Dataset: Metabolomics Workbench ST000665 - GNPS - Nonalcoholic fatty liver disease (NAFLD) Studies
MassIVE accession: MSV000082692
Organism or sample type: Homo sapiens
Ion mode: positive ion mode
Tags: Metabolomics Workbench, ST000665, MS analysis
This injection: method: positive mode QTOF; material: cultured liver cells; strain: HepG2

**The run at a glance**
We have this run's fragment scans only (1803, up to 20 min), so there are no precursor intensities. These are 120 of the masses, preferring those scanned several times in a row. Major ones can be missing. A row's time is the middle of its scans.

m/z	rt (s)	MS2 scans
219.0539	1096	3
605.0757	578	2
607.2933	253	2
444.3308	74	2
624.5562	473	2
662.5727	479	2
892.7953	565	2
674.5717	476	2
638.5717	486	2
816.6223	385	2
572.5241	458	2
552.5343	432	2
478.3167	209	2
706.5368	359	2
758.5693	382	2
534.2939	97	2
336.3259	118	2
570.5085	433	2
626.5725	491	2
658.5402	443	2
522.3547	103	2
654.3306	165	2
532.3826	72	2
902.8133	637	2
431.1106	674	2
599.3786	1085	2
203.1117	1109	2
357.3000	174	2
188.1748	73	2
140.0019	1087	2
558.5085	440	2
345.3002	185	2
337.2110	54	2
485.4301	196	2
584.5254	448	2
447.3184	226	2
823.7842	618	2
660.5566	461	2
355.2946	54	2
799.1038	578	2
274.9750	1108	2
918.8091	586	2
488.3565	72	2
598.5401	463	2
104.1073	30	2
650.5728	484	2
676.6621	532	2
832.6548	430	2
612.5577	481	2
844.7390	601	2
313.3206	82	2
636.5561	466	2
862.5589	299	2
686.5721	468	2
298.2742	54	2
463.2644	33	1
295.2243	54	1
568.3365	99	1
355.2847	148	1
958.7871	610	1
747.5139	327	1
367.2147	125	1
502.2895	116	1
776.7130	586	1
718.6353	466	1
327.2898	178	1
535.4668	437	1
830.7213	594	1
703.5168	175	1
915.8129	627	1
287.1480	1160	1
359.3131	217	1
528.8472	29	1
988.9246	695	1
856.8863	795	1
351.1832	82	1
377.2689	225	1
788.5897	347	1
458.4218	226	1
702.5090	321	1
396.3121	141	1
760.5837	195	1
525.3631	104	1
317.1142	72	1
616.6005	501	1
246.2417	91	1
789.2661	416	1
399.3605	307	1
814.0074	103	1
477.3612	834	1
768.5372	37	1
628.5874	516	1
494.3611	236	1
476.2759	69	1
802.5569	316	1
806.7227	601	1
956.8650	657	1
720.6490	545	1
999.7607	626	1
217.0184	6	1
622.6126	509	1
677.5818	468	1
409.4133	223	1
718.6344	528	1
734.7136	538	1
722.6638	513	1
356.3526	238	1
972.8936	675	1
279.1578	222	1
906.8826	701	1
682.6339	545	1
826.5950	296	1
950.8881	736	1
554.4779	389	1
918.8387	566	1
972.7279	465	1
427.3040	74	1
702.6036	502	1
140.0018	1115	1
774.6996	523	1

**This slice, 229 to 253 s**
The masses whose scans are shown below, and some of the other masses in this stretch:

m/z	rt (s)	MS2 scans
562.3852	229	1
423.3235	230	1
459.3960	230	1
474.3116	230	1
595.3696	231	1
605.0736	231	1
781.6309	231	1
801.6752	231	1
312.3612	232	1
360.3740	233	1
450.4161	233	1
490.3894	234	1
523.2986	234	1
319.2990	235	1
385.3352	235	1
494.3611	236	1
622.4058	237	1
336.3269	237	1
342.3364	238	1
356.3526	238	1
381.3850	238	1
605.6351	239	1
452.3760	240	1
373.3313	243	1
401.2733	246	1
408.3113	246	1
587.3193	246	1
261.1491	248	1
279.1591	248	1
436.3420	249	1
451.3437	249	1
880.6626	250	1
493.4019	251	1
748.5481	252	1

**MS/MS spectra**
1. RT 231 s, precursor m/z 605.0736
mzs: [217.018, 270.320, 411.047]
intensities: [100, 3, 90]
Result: Candidate ion formulas, none certain: C24H22NaO17+, score 0.12.

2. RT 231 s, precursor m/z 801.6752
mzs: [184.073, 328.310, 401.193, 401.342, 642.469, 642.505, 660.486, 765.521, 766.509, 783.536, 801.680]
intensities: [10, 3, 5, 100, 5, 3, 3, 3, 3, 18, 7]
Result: Ion formula probably C54H89O4+. Another ion of the same compound would help confirm this. Confidence 0.77.
Peak assignments: 801.680: C54H89O4+ precursor | 401.342: C27H45O2+

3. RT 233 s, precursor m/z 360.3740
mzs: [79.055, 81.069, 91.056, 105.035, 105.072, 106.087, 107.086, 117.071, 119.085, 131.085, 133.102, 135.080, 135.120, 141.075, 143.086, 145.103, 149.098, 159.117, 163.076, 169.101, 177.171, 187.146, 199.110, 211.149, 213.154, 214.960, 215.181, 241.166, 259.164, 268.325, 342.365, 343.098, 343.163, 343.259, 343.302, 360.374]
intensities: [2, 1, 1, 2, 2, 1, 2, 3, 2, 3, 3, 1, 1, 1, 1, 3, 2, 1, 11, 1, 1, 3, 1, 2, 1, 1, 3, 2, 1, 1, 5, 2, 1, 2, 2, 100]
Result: Neutral losses: H2O to 342.365. Fragments with one fitting formula: 159.117 C12H15+, 143.086 C11H11+, 133.102 C10H13+, 117.071 C9H9+, 107.086 C8H11+, 106.087 C4H12NO2+, 79.055 C6H7+.

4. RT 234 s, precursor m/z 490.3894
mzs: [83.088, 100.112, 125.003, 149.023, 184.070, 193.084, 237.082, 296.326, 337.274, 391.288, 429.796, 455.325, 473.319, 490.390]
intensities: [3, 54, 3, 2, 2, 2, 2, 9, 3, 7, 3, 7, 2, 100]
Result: Composition C30H52NO4+; not identified further. A better scan would help confirm this. Confidence 0.91.
Peak assignments: 490.390: C30H52NO4+ precursor | 337.274: C21H37O3+ | 100.112: C6H14N+

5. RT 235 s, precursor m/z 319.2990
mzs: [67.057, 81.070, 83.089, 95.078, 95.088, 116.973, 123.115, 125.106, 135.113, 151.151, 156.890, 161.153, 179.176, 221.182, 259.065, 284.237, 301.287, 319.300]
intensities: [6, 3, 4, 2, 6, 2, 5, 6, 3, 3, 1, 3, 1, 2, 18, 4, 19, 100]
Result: Ion formula probably C22H39O+.

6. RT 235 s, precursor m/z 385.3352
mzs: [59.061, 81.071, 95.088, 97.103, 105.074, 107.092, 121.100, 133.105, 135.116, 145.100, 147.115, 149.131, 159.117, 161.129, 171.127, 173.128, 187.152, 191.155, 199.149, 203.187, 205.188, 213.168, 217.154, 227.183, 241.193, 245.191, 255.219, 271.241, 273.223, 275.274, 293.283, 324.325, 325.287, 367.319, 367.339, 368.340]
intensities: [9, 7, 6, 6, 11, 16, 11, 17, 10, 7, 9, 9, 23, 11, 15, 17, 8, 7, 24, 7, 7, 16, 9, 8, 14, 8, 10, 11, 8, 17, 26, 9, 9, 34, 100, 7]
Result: Fragments with one fitting formula: 159.117 C12H15+, 135.116 C10H15+, 81.071 C6H9+, 59.061 C2H7N2+.

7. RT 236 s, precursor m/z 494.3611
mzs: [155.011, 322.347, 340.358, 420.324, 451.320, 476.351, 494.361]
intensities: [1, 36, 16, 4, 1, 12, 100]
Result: [M+H]+ of LPE O-20:1, C25H52NO6P. Confidence 0.91.
Peak assignments: 494.361: C25H53NO6P+ precursor | 476.351: C25H51NO5P+ | 420.324: C22H47NO4P+ | 340.358: C22H46NO+ | 322.347: C22H44N+

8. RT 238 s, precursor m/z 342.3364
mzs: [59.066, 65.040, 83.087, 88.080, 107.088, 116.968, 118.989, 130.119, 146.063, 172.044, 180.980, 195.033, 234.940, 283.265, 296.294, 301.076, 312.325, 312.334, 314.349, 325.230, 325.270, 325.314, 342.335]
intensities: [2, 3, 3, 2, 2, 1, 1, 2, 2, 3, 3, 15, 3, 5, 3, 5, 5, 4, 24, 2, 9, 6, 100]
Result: Ion formula probably C21H44NO2+.

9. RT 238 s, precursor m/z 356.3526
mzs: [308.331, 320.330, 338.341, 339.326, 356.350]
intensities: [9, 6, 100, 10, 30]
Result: Likely formula C22H45NO2 ([M+H]+, ion C22H46NO2+). Confidence 0.88.
Peak assignments: 356.350: C22H46NO2+ precursor | 339.326: C22H43O2+ | 338.341: C22H44NO+ | 320.330: C22H42N+ | 308.331: C21H42N+

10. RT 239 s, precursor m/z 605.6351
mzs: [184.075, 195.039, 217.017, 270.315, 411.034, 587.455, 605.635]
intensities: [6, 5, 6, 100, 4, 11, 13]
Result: Candidate ion formulas, none certain: C40H81N2O+, score 0.24.

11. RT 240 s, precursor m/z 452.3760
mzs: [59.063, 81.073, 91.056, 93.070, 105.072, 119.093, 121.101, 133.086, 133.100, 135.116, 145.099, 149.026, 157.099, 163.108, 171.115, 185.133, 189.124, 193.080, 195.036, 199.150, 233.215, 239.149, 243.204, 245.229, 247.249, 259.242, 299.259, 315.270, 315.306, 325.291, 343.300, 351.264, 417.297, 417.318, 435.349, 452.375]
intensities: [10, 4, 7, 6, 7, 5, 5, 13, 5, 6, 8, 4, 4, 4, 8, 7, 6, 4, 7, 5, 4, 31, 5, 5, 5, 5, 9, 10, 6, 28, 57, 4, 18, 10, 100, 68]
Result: Probably MG 24:4, C27H46O4, as [M+NH4]+. A better scan would help confirm this. Confidence 0.80.
Peak assignments: 452.375: C27H50NO4+ precursor | 435.349: C27H47O4+ | 343.300: C24H39O+ | 325.291: C24H37+ | 315.306: C23H39+ | 299.259: C18H35O3+ | 259.242: C19H31+ | 185.133: C14H17+ | 121.101: C9H13+ | 93.070: C7H9+

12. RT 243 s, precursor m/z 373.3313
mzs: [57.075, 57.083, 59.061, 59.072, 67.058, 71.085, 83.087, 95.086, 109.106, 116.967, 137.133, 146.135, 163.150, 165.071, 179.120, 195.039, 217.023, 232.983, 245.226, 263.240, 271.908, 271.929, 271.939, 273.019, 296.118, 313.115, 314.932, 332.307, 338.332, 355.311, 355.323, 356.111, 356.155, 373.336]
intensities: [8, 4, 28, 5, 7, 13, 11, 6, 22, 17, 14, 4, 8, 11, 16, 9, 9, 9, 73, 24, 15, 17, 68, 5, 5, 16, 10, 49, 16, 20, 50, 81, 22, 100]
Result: Neutral losses: H2O to 355.323. Fragments with one fitting formula: 137.133 C10H17+, 95.086 C7H11+, 83.087 C6H11+, 71.085 C5H11+, 59.061 C2H7N2+.

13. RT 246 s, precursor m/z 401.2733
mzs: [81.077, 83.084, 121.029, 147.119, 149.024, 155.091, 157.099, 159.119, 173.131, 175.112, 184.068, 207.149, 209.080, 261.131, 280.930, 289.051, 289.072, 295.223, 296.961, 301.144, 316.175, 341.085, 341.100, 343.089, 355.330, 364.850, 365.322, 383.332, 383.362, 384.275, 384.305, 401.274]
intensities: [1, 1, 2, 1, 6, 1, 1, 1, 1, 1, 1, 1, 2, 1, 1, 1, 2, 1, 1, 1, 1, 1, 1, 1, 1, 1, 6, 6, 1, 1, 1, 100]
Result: Ion formula probably C19H37N4O5+. The call may need more than this one scan.

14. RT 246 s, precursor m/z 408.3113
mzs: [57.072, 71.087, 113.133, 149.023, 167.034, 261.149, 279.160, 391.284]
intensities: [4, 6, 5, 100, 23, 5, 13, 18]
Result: Likely formula C24H38O4 ([M+NH4]+, ion C24H42NO4+). Confidence 0.86.
Peak assignments: 391.284: C24H39O4+ | 279.160: C16H23O4+ | 167.034: C8H7O4+ | 149.023: C8H5O3+ | 113.133: C8H17+

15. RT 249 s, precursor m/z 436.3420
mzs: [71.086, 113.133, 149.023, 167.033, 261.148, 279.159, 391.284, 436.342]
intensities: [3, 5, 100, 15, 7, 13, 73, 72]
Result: Likely formula C26H42O4 ([M+NH4]+, ion C26H46NO4+). Confidence 0.94.
Peak assignments: 436.342: C26H46NO4+ precursor | 391.284: C24H39O4+ | 279.159: C16H23O4+ | 167.033: C8H7O4+ | 149.023: C8H5O3+ | 113.133: C8H17+

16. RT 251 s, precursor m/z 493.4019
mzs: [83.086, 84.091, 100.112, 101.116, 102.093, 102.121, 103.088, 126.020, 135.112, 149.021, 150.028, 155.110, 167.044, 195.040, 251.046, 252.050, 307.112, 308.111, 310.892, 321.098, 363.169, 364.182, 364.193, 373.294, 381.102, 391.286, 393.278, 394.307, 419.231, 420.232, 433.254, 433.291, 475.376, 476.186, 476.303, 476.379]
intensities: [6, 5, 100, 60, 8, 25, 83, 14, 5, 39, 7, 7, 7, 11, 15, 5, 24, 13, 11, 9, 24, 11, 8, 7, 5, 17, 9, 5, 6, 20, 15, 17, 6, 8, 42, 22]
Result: Fragments with one fitting formula: 135.112 C5H15N2O2+, 100.112 C6H14N+, 83.086 C6H11+.

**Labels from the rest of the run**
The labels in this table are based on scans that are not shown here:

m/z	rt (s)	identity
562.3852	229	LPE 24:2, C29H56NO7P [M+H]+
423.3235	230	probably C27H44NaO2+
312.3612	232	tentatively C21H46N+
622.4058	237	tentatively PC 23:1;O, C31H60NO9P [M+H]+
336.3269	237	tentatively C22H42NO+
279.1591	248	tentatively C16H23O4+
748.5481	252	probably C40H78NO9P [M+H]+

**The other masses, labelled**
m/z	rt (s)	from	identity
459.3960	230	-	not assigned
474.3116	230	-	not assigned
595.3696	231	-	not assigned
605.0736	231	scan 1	not assigned
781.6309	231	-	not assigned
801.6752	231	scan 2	tentatively C54H89O4+
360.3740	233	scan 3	not assigned
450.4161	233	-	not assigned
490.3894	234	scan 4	probably C30H52NO4+
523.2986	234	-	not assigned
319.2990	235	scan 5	tentatively C22H39O+
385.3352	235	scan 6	not assigned
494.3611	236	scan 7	LPE O-20:1, C25H52NO6P [M+H]+
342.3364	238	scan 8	tentatively C21H44NO2+
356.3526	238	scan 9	probably C22H45NO2 [M+H]+
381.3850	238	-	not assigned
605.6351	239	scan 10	not assigned
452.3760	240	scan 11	likely MG 24:4, C27H46O4 [M+NH4]+
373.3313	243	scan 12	not assigned
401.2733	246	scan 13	tentatively C19H37N4O5+
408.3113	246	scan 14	probably C24H38O4 [M+NH4]+
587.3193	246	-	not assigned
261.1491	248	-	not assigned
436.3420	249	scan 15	probably C26H42O4 [M+NH4]+
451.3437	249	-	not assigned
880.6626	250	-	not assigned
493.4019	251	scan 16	not assigned